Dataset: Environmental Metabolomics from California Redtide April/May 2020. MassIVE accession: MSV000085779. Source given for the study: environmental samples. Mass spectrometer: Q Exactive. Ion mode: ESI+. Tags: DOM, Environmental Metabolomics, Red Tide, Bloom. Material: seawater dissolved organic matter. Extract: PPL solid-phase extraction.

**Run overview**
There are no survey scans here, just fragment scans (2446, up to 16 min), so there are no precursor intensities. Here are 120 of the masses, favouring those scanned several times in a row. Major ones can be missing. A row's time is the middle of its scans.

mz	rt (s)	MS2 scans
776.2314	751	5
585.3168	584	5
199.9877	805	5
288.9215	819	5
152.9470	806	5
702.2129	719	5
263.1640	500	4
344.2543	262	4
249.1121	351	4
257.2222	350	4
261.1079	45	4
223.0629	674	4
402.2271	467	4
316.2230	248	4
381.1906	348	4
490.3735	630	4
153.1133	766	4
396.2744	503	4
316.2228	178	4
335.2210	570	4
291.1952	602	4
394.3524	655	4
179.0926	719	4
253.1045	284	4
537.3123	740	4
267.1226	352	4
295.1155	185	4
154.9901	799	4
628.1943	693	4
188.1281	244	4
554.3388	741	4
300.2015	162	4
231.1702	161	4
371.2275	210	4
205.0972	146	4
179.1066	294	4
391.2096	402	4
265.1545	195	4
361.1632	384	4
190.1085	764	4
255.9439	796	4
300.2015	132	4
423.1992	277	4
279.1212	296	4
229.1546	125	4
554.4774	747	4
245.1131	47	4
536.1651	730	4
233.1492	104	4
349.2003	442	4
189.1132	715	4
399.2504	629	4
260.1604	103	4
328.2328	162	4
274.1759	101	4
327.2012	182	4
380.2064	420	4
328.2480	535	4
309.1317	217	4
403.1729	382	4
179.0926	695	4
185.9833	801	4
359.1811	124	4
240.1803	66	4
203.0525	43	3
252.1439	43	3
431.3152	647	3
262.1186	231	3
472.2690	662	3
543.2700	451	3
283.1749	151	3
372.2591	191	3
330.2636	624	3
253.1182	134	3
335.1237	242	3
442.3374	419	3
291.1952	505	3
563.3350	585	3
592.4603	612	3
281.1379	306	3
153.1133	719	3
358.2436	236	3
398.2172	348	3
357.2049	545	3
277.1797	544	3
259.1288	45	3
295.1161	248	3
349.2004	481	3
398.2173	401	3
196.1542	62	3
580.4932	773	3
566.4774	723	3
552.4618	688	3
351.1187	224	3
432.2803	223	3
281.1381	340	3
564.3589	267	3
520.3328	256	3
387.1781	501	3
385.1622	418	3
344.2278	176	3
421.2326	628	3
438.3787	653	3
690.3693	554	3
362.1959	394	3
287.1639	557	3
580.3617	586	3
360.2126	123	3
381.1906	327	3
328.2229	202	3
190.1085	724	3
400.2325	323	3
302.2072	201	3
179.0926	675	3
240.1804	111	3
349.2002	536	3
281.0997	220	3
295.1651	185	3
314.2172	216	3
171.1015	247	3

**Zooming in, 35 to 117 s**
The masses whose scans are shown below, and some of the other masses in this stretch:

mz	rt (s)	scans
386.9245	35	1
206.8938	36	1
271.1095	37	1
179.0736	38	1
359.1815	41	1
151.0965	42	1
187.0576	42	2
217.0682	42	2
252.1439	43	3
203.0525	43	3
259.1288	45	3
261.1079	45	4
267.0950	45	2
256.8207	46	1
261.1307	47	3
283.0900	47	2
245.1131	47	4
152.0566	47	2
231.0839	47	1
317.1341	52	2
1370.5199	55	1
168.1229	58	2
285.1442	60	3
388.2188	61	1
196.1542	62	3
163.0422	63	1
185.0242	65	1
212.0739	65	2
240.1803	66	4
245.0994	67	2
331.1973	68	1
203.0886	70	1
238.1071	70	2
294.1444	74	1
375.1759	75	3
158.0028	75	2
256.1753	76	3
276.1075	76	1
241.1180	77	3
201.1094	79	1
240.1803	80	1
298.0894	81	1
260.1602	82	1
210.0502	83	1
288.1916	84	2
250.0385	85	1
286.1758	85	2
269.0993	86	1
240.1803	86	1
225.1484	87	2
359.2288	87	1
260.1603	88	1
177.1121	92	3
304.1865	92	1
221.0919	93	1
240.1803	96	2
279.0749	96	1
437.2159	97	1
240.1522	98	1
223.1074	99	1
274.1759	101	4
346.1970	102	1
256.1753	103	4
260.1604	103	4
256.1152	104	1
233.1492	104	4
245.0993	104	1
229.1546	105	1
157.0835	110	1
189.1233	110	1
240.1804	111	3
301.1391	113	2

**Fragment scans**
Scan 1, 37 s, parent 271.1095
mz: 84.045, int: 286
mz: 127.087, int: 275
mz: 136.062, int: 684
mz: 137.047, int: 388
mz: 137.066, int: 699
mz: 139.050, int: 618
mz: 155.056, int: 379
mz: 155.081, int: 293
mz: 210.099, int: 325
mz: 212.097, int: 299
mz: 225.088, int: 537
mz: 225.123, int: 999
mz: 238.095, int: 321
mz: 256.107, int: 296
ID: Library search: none. No formula scored well. Fragments with one fitting formula: 155.081 C7H11N2O2+, 139.050 C6H7N2O2+, 136.062 C5H6N5+, 127.087 C6H11N2O+, 84.045 C4H6NO+.

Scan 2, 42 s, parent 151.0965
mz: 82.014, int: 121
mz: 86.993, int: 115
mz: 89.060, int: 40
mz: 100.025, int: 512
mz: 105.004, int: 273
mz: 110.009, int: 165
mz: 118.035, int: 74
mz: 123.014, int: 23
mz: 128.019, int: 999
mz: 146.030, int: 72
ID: The ion is C6H15O4+. Some main peaks are unassigned, so the spectrum may be mixed.

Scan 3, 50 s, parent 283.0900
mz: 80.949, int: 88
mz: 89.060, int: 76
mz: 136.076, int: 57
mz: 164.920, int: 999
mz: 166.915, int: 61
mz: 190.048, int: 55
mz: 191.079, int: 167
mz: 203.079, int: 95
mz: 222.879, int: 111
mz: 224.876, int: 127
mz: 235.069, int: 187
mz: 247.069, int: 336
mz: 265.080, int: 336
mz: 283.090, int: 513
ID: The ion is C10H16N2NaO6+. This ion alone may not settle the call.

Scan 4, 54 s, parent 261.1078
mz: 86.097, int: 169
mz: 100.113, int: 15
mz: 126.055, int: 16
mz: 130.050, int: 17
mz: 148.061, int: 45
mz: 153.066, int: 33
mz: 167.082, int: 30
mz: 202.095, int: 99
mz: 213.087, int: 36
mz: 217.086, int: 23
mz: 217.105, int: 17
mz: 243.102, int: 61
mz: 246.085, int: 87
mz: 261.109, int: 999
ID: C10H17N2O6+; most likely C10H16N2O6 as [M+H]+. No structure assigned. Confidence 0.96. Class: Carboxylic acids and derivatives.
Fragment ions:
86.097 C5H12N+
100.113 C6H14N+
126.055 C6H8NO2+
130.050 C5H8NO3+
148.061 C5H10NO4+
153.066 C7H9N2O2+
167.082 C8H11N2O2+ (C2H6O4 lost)
213.087 C9H13N2O4+ (CH4O2 lost)
246.085 C9H14N2O6+•
261.109 C10H17N2O6+ precursor

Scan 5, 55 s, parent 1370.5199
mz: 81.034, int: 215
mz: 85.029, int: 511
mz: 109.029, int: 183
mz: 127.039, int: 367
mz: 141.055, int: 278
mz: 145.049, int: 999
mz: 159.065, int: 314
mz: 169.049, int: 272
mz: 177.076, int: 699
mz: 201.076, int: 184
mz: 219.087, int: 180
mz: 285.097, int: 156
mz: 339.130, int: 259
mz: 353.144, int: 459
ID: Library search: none. No formula scored well. Fragments with one fitting formula: 159.065 C7H11O4+, 145.049 C6H9O4+, 141.055 C7H9O3+, 127.039 C6H7O3+, 109.029 C6H5O2+, 85.029 C4H5O2+.

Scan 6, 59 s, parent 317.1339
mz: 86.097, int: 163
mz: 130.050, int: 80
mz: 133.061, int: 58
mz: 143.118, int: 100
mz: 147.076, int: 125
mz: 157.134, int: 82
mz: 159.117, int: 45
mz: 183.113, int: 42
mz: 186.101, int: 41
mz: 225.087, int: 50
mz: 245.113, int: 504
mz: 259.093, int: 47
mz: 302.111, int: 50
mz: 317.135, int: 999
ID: C13H21N2O7+; most likely C13H20N2O7 as [M+H]+. No structure assigned. Confidence 0.95. Class: Carboxylic acids and derivatives.
Fragment ions:
86.097 C5H12N+
130.050 C5H8NO3+
133.061 C4H9N2O3+
143.118 C7H15N2O+
147.076 C5H11N2O3+
157.134 C8H17N2O+
159.117 C12H15+
183.113 C9H15N2O2+
225.087 C10H13N2O4+ (C3H8O3 lost)
245.113 C10H17N2O5+ (C3H4O2 lost)
259.093 C10H15N2O6+ (C3H6O lost)
317.135 C13H21N2O7+ precursor

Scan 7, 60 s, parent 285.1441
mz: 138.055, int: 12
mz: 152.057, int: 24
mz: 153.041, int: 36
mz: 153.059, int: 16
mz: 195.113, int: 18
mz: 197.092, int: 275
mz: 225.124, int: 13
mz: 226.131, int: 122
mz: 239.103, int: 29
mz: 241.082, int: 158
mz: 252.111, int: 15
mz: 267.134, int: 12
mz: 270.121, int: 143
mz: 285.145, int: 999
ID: Level 2: Palythene | C13H20N2O5 | [M+H]+ | CC=CNC1=C(OC)C(=NCC(=O)O)CC(O)(CO)C1 Could also be CCC=NC1=C(OC)C(=NCC(=O)O)CC(O)(CO)C1.
Fragment ions:
138.055 C7H8NO2+
195.113 C10H15N2O2+ (C3H6O3 lost)
197.092 C9H13N2O3+ (C4H8O2 lost)
226.131 C11H18N2O3+•
239.103 C11H15N2O4+ (C2H6O lost)
241.082 C10H13N2O5+ (C3H8 lost)
267.134 C13H19N2O4+ (H2O lost)
270.121 C12H18N2O5+•
285.145 C13H21N2O5+ precursor

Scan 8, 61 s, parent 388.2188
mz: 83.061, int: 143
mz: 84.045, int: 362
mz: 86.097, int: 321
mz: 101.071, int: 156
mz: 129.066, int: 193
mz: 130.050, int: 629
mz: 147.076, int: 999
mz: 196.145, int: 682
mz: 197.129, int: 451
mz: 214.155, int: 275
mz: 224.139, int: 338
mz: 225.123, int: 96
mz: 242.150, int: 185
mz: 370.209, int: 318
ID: C16H30N5O6+; most likely C16H29N5O6 as [M+H]+. No structure assigned. Confidence 0.99.
Fragment ions:
83.061 C4H7N2+
84.045 C4H6NO+
86.097 C5H12N+
101.071 C4H9N2O+
129.066 C5H9N2O2+
130.050 C5H8NO3+
147.076 C5H11N2O3+
196.145 C10H18N3O+
197.129 C10H17N2O2+
214.155 C10H20N3O2+
224.139 C11H18N3O2+
225.123 C11H17N2O3+
242.150 C11H20N3O3+
370.209 C16H28N5O5+ (H2O lost)
Ranked candidates for C16H29N5O6 [M+H]+:
Gln-Leu-Gln, CC(C)CC(NC(=O)C(N)CCC(N)=O)C(=O)NC(CCC(N)=O)C(=O)O, p=0.43
Gln-Ile-Gln, CCC(C)C(NC(=O)C(N)CCC(N)=O)C(=O)NC(CCC(N)=O)C(=O)O, p=0.06
not listed, p=0.51

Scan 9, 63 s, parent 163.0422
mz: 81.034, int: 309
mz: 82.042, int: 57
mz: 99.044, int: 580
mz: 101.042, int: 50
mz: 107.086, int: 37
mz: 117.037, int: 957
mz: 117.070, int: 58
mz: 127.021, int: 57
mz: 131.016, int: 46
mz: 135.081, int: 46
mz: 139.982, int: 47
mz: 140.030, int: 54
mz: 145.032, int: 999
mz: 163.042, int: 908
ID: The ion is C6H11O3S+. Confidence 0.98.
Fragment ions:
81.034 C5H5O+
99.044 C5H7O2+ (CH4OS lost)
101.042 C5H9S+ (CH2O3 lost)
117.037 C5H9OS+ (CH2O2 lost)
127.021 C6H7OS+ (2 H2O lost)
131.016 C5H7O2S+ (CH4O lost)
145.032 C6H9O2S+ (H2O lost)
163.042 C6H11O3S+ precursor
Ranked candidates for C6H10O3S [M+H]+:
C[S+]([O-])CCC=CC(=O)O (in silico), p=0.14
not listed, p=0.86

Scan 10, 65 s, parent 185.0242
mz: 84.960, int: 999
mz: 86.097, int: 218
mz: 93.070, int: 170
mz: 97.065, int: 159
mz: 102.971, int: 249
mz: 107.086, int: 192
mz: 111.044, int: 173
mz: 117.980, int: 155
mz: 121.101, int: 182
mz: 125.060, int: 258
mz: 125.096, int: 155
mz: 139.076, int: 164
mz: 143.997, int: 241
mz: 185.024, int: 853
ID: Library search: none. No formula scored well. Fragments with one fitting formula: 111.044 C6H7O2+.

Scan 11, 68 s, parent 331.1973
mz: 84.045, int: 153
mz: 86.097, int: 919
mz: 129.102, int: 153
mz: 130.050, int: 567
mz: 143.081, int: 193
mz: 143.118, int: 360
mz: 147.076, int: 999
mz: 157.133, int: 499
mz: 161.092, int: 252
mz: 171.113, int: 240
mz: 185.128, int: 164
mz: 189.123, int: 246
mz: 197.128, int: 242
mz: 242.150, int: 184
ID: C14H27N4O5+; most likely C14H26N4O5 as [M+H]+. No structure assigned. Confidence 0.97.
Fragment ions:
84.045 C4H6NO+
86.097 C5H12N+
129.102 C6H13N2O+
130.050 C5H8NO3+
143.081 C6H11N2O2+
143.118 C7H15N2O+
147.076 C5H11N2O3+
157.133 C8H17N2O+
161.092 C6H13N2O3+
171.113 C8H15N2O2+
185.128 C9H17N2O2+
189.123 C8H17N2O3+
197.128 C10H17N2O2+
242.150 C11H20N3O3+ (C3H7NO2 lost)

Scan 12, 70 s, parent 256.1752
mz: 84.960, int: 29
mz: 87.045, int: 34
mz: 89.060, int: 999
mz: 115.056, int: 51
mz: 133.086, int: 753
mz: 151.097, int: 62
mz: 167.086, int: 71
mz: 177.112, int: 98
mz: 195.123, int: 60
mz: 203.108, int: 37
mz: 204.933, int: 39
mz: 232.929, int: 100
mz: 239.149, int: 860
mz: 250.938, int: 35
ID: [M+NH4]+ of C10H22O6, probably pentaethylene glycol, OCCOCCOCCOCCOCCO. Confidence 0.90. Class: Organooxygen compounds.
Fragment ions:
89.060 C4H9O2+
151.097 C6H15O4+
177.112 C8H17O4+
195.123 C8H19O5+ (C2H7NO lost)
239.149 C10H23O6+ (NH3 lost)
Ranked candidates for C10H22O6 [M+NH4]+:
pentaethylene glycol, OCCOCCOCCOCCOCCO, p=0.90
not listed, p=0.10

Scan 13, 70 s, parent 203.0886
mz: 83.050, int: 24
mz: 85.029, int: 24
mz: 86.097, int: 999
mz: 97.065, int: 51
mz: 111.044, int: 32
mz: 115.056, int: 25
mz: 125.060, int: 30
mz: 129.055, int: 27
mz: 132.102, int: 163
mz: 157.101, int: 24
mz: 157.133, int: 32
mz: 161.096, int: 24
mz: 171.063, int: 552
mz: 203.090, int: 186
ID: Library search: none. No formula scored well. Mass differences fit CH4O to 171.063.

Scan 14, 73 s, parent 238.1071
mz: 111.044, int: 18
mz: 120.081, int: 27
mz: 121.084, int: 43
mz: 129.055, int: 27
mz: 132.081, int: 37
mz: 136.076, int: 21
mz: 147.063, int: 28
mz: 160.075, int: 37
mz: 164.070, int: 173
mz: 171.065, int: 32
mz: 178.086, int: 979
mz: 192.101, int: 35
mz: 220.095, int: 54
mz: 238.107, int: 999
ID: C12H16NO4+; most likely C12H15NO4 as [M+H]+. No structure assigned. Confidence 0.86.
Fragment ions:
164.070 C9H10NO2+ (C3H6O2 lost)
178.086 C10H12NO2+ (C2H4O2 lost)
238.107 C12H16NO4+ precursor

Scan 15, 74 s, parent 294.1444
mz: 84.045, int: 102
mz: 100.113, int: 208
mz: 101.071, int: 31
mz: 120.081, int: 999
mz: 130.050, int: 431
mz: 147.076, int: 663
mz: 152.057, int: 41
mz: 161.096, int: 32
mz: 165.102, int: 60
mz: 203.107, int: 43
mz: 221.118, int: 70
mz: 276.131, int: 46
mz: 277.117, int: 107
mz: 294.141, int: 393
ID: Level 3: C14H19N3O4 | [M+H]+ | Phe-Gln or isomer | c1ccc(CC(N)C(=O)NC(CCC(N)=O)C(=O)O)cc1.
Fragment ions:
84.045 C4H6NO+
101.071 C4H9N2O+
120.081 C8H10N+
130.050 C5H8NO3+
147.076 C5H11N2O3+
165.102 C9H13N2O+

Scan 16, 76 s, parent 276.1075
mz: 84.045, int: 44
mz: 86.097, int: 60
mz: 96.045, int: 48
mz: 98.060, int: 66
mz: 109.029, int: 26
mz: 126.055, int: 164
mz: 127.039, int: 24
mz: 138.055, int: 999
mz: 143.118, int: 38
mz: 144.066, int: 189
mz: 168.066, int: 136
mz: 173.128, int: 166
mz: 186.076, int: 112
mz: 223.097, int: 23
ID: The ion is C11H18NO7+. Confidence 1.00.
Fragment ions:
84.045 C4H6NO+
86.097 C5H12N+
96.045 C5H6NO+
98.060 C5H8NO+
126.055 C6H8NO2+
138.055 C7H8NO2+
144.066 C6H10NO3+
168.066 C8H10NO3+
186.076 C8H12NO4+ (C3H6O3 lost)

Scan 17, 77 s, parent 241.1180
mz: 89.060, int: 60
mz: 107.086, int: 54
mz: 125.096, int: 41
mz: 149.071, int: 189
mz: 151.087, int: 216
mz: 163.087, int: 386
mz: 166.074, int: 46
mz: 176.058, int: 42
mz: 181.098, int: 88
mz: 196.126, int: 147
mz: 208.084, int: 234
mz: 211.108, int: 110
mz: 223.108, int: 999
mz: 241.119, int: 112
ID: C11H17N2O4+; most likely C11H16N2O4 as [M+H]+. No structure assigned. Confidence 0.99.
Fragment ions:
89.060 C4H9O2+
107.086 C8H11+
125.096 C8H13O+
149.071 C8H9N2O+ (C3H8O3 lost)
151.087 C8H11N2O+ (C3H6O3 lost)
163.087 C9H11N2O+ (C2H6O3 lost)
181.098 C9H13N2O2+ (C2H4O2 lost)
208.084 C10H12N2O3+•
211.108 C10H15N2O3+ (CH2O lost)
223.108 C11H15N2O3+ (H2O lost)
241.119 C11H17N2O4+ precursor

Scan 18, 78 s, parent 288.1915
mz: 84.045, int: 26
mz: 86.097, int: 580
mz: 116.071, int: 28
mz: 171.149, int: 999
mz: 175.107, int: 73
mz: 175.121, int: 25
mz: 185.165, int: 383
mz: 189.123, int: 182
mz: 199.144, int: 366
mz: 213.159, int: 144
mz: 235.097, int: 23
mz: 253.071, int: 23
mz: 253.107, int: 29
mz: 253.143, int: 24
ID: C13H26N3O4+; most likely C13H25N3O4 as [M+H]+. No structure assigned. Confidence 0.98.
Fragment ions:
86.097 C5H12N+
171.149 C9H19N2O+
185.165 C10H21N2O+
189.123 C8H17N2O3+ (C5H9NO lost)
199.144 C10H19N2O2+ (C3H7NO2 lost)
213.159 C11H21N2O2+ (C2H5NO2 lost)

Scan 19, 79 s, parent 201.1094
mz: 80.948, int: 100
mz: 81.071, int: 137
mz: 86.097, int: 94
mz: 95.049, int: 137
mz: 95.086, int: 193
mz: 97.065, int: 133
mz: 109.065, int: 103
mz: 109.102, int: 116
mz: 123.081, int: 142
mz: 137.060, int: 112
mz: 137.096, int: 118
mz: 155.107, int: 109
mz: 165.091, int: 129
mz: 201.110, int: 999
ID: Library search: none. No formula scored well.

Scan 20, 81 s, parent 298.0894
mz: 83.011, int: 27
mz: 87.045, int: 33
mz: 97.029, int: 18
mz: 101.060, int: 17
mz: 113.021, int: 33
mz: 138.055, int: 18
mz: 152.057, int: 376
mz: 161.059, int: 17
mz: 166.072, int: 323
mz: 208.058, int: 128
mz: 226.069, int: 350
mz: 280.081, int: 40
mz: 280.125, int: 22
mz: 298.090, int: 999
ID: C11H17NNaO7+; most likely C11H17NO7 as [M+Na]+. No structure assigned.

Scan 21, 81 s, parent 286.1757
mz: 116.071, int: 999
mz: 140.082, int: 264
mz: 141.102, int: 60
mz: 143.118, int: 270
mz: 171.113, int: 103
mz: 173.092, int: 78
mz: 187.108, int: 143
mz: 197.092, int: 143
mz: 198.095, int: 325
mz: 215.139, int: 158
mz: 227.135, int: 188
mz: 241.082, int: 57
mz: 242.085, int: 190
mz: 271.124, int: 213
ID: C13H24N3O4+; most likely C13H23N3O4 as [M+H]+. No structure assigned. Confidence 0.99.
Fragment ions:
116.071 C5H10NO2+
140.082 C6H10N3O+
141.102 C7H13N2O+
143.118 C7H15N2O+
171.113 C8H15N2O2+
173.092 C7H13N2O3+
187.108 C8H15N2O3+ (C5H9NO lost)
197.092 C9H13N2O3+ (C4H11NO lost)
215.139 C10H19N2O3+ (C3H5NO lost)

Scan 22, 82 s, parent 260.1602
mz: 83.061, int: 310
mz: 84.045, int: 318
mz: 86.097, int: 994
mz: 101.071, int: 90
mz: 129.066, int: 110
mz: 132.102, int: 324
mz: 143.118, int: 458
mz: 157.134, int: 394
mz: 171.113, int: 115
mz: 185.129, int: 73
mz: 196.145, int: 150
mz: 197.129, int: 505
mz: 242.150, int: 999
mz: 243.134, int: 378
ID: C11H22N3O4+; most likely C11H21N3O4 as [M+H]+. No structure assigned. Confidence 0.97.
Fragment ions:
83.061 C4H7N2+
84.045 C4H6NO+
86.097 C5H12N+
101.071 C4H9N2O+
129.066 C5H9N2O2+
132.102 C6H14NO2+
143.118 C7H15N2O+
157.134 C8H17N2O+
171.113 C8H15N2O2+ (C3H7NO2 lost)
185.129 C9H17N2O2+ (C2H5NO2 lost)
196.145 C10H18N3O+ (CH2O2 + H2O lost)
197.129 C10H17N2O2+ (CH5NO2 lost)
242.150 C11H20N3O3+ (H2O lost)
243.134 C11H19N2O4+ (NH3 lost)
Ranked candidates for C11H21N3O4 [M+H]+:
Gln-Ile, CCC(C)C(NC(=O)C(N)CCC(N)=O)C(=O)O, p=0.10
Gln-Leu, CC(C)CC(NC(=O)C(N)CCC(N)=O)C(=O)O, p=0.06
not listed, p=0.84

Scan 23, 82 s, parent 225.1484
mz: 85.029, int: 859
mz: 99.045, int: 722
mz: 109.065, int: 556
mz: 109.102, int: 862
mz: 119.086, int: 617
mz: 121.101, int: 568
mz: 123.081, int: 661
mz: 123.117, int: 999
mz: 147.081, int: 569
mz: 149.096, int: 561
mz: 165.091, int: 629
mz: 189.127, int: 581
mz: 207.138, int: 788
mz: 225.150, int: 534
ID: C13H21O3+; most likely C13H20O3 as [M+H]+. No structure assigned. Confidence 0.90.
Fragment ions:
85.029 C4H5O2+
99.045 C5H7O2+
109.065 C7H9O+
109.102 C8H13+
119.086 C9H11+
123.117 C9H15+
147.081 C10H11O+
149.096 C10H13O+ (C3H8O2 lost)
165.091 C10H13O2+ (C3H8O lost)
189.127 C13H17O+ (2 H2O lost)
207.138 C13H19O2+ (H2O lost)
225.150 C13H21O3+ precursor

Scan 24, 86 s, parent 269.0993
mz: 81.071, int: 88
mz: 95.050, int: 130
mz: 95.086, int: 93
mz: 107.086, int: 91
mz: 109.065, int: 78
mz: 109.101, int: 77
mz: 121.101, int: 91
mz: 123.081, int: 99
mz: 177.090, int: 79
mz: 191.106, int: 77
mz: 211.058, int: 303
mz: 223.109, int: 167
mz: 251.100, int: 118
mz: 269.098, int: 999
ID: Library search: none. No formula scored well. Fragments with one fitting formula: 109.101 C8H13+, 109.065 C7H9O+, 107.086 C8H11+, 95.086 C7H11+, 95.050 C6H7O+.

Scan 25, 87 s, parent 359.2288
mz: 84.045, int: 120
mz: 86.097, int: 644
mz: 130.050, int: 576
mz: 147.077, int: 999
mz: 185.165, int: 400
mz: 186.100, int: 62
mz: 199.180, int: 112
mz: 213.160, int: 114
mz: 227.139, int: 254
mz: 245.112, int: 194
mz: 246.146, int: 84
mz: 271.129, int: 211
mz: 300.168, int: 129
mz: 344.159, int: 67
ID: C16H31N4O5+; most likely C16H30N4O5 as [M+H]+. No structure assigned. Confidence 0.94.
Fragment ions:
84.045 C4H6NO+
86.097 C5H12N+
130.050 C5H8NO3+
147.077 C5H11N2O3+
185.165 C10H21N2O+
199.180 C11H23N2O+
213.160 C11H21N2O2+
227.139 C11H19N2O3+
246.146 C10H20N3O4+
271.129 C12H19N2O5+ (C4H12N2 lost)
300.168 C14H24N2O5+•

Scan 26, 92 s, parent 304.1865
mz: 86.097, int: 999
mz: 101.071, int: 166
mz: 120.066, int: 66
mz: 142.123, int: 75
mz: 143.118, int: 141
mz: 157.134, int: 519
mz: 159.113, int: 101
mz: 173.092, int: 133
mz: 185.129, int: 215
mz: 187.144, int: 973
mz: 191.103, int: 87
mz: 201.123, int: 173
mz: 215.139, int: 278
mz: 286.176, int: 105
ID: C13H26N3O5+; most likely C13H25N3O5 as [M+H]+. No structure assigned. Confidence 0.98.
Fragment ions:
86.097 C5H12N+
101.071 C4H9N2O+
120.066 C4H10NO3+
142.123 C8H16NO+
143.118 C7H15N2O+
157.134 C8H17N2O+
159.113 C7H15N2O2+
173.092 C7H13N2O3+
185.129 C9H17N2O2+
187.144 C9H19N2O2+
191.103 C7H15N2O4+
201.123 C9H17N2O3+
215.139 C10H19N2O3+ (C3H7NO2 lost)
286.176 C13H24N3O4+ (H2O lost)
Ranked candidates for C13H25N3O5 [M+H]+:
Leu-Ala-Thr, CC(C)CC(N)C(=O)NC(C)C(=O)NC(C(=O)O)C(C)O, p=0.11
not listed, p=0.89

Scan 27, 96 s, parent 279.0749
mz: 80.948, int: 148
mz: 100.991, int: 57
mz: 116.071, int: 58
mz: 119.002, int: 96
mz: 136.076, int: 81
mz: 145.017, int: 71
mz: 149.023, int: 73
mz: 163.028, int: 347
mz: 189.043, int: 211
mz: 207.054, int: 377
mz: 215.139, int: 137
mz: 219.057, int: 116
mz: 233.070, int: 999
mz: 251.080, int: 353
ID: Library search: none. No formula scored well. Mass differences fit CO to 251.080, CH2O2 to 233.070. Fragments with one fitting formula: 149.023 C8H5O3+, 136.076 C8H10NO+, 116.071 C5H10NO2+.

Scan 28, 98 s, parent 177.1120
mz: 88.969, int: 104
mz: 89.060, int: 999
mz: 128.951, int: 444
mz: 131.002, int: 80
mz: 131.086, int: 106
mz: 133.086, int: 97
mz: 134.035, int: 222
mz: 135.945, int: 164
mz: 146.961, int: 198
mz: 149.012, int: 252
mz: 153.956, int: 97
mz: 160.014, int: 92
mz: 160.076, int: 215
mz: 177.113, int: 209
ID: The ion is C8H17O4+.

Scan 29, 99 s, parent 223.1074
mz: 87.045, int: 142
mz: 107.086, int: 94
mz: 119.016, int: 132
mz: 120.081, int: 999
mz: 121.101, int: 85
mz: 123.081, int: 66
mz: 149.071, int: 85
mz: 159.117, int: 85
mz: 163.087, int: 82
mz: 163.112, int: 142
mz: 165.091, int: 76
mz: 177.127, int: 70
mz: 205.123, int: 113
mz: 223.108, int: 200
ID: C11H15N2O3+; most likely C11H14N2O3 as [M+H]+. No structure assigned. Confidence 0.82.
Fragment ions:
87.045 C4H7O2+
107.086 C8H11+
120.081 C8H10N+
149.071 C8H9N2O+ (C3H6O2 lost)
163.087 C9H11N2O+ (C2H4O2 lost)
165.091 C10H13O2+ (CH2N2O lost)
223.108 C11H15N2O3+ precursor

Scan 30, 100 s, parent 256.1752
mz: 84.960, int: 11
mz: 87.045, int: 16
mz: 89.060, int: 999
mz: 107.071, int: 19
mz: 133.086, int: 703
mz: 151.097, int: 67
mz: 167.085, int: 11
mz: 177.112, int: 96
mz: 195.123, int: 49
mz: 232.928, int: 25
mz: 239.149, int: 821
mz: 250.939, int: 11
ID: Best structure, with high confidence: pentaethylene glycol, OCCOCCOCCOCCOCCO (C10H22O6, [M+NH4]+). Confidence 0.91.
Fragment ions:
89.060 C4H9O2+
151.097 C6H15O4+
177.112 C8H17O4+
195.123 C8H19O5+ (C2H7NO lost)
239.149 C10H23O6+ (NH3 lost)
Ranked candidates for C10H22O6 [M+NH4]+:
pentaethylene glycol, OCCOCCOCCOCCOCCO, p=0.91
not listed, p=0.09

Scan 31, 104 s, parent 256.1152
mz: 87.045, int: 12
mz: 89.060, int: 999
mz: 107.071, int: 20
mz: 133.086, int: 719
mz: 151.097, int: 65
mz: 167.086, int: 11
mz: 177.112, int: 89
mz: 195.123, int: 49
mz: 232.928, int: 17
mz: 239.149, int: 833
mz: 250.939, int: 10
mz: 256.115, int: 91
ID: C10H19NNaO5+; most likely C10H19NO5 as [M+Na]+. No structure assigned. This ion alone may not settle the call. Confidence 0.88.
Fragment ions:
89.060 C4H9O2+
151.097 C6H15O4+
177.112 C8H17O4+ (C2H2NNaO lost)
256.115 C10H19NNaO5+ precursor

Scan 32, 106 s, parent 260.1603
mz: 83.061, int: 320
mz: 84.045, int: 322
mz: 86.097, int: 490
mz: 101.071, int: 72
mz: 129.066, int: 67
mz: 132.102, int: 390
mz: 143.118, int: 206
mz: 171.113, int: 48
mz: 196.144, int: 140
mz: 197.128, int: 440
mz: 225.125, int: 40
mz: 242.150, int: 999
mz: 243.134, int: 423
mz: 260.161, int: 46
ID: C11H22N3O4+; most likely C11H21N3O4 as [M+H]+. No structure assigned. Confidence 0.99. Class: Carboxylic acids and derivatives.
Fragment ions:
83.061 C4H7N2+
84.045 C4H6NO+
86.097 C5H12N+
101.071 C4H9N2O+
129.066 C5H9N2O2+
132.102 C6H14NO2+
143.118 C7H15N2O+
171.113 C8H15N2O2+ (C3H7NO2 lost)
196.144 C10H18N3O+ (CH2O2 + H2O lost)
197.128 C10H17N2O2+ (CH5NO2 lost)
242.150 C11H20N3O3+ (H2O lost)
243.134 C11H19N2O4+ (NH3 lost)
260.161 C11H22N3O4+ precursor
Ranked candidates for C11H21N3O4 [M+H]+:
Gln-Ile, CCC(C)C(NC(=O)C(N)CCC(N)=O)C(=O)O, p=0.10
Gln-Leu, CC(C)CC(NC(=O)C(N)CCC(N)=O)C(=O)O, p=0.06
not listed, p=0.84

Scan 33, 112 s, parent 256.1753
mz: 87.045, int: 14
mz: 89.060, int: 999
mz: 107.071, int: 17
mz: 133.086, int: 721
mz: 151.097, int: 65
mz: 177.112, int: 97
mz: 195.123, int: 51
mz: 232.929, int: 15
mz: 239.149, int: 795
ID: Best structure, with high confidence: pentaethylene glycol, OCCOCCOCCOCCOCCO (C10H22O6, [M+NH4]+). Confidence 0.91.
Fragment ions:
89.060 C4H9O2+
151.097 C6H15O4+
177.112 C8H17O4+
195.123 C8H19O5+ (C2H7NO lost)
239.149 C10H23O6+ (NH3 lost)
Ranked candidates for C10H22O6 [M+NH4]+:
pentaethylene glycol, OCCOCCOCCOCCOCCO, p=0.91
not listed, p=0.09

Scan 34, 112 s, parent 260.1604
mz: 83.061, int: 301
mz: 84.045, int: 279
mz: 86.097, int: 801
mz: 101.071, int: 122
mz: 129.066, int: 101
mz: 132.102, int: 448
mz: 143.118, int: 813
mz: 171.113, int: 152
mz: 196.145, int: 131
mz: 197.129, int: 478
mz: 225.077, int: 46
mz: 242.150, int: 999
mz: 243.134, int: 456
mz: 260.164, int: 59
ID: C11H22N3O4+; most likely C11H21N3O4 as [M+H]+. No structure assigned. Confidence 0.98.
Fragment ions:
83.061 C4H7N2+
84.045 C4H6NO+
86.097 C5H12N+
101.071 C4H9N2O+
129.066 C5H9N2O2+
132.102 C6H14NO2+
143.118 C7H15N2O+
171.113 C8H15N2O2+ (C3H7NO2 lost)
196.145 C10H18N3O+ (CH2O2 + H2O lost)
197.129 C10H17N2O2+ (CH5NO2 lost)
242.150 C11H20N3O3+ (H2O lost)
243.134 C11H19N2O4+ (NH3 lost)
Ranked candidates for C11H21N3O4 [M+H]+:
Gln-Ile, CCC(C)C(NC(=O)C(N)CCC(N)=O)C(=O)O, p=0.13
Gln-Leu, CC(C)CC(NC(=O)C(N)CCC(N)=O)C(=O)O, p=0.04
not listed, p=0.83

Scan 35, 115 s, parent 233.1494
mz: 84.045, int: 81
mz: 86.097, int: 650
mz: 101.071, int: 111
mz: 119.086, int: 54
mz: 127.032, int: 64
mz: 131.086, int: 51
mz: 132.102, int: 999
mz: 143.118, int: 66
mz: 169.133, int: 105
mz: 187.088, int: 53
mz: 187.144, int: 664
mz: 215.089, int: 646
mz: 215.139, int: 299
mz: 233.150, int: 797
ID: C10H21N2O4+; most likely C10H20N2O4 as [M+H]+. No structure assigned. Confidence 0.97.
Fragment ions:
84.045 C4H6NO+
86.097 C5H12N+
101.071 C4H9N2O+
119.086 C9H11+
132.102 C6H14NO2+
143.118 C7H15N2O+ (C3H6O3 lost)
169.133 C9H17N2O+ (CH2O2 + H2O lost)
187.144 C9H19N2O2+ (CH2O2 lost)
215.139 C10H19N2O3+ (H2O lost)
233.150 C10H21N2O4+ precursor
Ranked candidates for C10H20N2O4 [M+H]+:
Threonylleucine, CC(C)CC(NC(=O)C(N)C(C)O)C(=O)O, p=0.06
Thr-Ile, CCC(C)C(NC(=O)C(N)C(C)O)C(=O)O, p=0.04
not listed, p=0.90

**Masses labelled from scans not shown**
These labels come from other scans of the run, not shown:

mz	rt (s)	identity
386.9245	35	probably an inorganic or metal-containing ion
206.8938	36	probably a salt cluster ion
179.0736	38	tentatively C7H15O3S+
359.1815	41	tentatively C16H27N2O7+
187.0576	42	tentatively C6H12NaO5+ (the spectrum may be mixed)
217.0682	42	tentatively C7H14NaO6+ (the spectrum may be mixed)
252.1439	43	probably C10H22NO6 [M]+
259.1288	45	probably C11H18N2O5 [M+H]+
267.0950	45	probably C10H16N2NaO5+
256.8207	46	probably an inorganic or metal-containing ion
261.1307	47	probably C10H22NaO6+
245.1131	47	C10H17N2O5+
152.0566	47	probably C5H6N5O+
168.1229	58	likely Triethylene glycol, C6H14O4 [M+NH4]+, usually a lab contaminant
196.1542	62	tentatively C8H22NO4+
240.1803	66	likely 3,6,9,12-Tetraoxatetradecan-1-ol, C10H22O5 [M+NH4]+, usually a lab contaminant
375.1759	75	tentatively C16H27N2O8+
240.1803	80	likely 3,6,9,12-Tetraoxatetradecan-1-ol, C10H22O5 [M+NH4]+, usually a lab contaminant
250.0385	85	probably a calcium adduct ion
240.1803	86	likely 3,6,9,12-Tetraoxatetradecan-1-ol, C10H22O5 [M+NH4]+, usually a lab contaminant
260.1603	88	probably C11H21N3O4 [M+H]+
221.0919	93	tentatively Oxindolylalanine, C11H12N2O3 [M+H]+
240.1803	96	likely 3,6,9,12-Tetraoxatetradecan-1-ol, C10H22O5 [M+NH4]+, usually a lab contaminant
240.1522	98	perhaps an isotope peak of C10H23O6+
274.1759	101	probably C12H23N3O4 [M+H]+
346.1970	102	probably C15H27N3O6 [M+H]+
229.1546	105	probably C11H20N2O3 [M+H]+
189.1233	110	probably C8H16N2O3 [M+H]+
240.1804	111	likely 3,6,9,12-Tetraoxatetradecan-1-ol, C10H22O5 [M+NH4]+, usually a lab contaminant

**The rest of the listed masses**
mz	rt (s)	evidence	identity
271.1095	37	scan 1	unknown
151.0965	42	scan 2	probably C6H15O4+ (the spectrum may be mixed)
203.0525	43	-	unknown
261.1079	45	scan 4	probably C10H16N2O6 [M+H]+
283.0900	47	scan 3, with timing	probably [M+Na]+ of the molecule that gives 261.1079 (C10H16N2O6)
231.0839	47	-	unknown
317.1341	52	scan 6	probably C13H20N2O7 [M+H]+
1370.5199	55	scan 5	unknown
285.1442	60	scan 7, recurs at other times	putatively Palythene or an isomer, C13H20N2O5 [M+H]+ (perhaps background, or a peak's tail)
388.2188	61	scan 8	probably C16H29N5O6 [M+H]+
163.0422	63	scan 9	C6H11O3S+
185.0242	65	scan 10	unknown
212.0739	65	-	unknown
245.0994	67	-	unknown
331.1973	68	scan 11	probably C14H26N4O5 [M+H]+
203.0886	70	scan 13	unknown
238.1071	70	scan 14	probably C12H15NO4 [M+H]+
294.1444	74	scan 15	tentatively Phe-Gln or an isomer, C14H19N3O4 [M+H]+
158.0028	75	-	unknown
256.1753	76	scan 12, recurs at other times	likely pentaethylene glycol, C10H22O6 [M+NH4]+, usually a lab contaminant (perhaps background, or a peak's tail)
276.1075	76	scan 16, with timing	probably [M+H]+ of the molecule that gives 298.0894 (C11H17NO7)
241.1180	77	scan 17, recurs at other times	probably C11H16N2O4 [M+H]+ (perhaps background, or a peak's tail)
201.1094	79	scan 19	unknown
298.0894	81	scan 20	probably C11H17NO7 [M+Na]+
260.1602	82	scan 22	probably C11H21N3O4 [M+H]+
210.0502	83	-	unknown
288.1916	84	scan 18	probably C13H25N3O4 [M+H]+
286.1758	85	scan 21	probably C13H23N3O4 [M+H]+
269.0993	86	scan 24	unknown
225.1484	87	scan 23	probably C13H20O3 [M+H]+
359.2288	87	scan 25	probably C16H30N4O5 [M+H]+
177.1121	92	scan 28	probably C8H17O4+
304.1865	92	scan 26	probably C13H25N3O5 [M+H]+
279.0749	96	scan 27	unknown
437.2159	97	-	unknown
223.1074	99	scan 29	probably C11H14N2O3 [M+H]+
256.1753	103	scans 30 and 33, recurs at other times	pentaethylene glycol, C10H22O6 [M+NH4]+, usually a lab contaminant (perhaps background, or a peak's tail)
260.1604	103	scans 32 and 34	probably C11H21N3O4 [M+H]+
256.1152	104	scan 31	probably C10H19NO5 [M+Na]+
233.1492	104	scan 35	probably C10H20N2O4 [M+H]+
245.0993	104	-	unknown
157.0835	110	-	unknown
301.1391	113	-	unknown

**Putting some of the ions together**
- At 45 s, 2 masses probably come from one molecule, C10H16N2O6: 261.1079 [M+H]+ and 283.0900 [M+Na]+.
- At 81 s, 2 masses probably come from one molecule, C11H17NO7: 298.0894 [M+Na]+ and 276.1075 [M+H]+.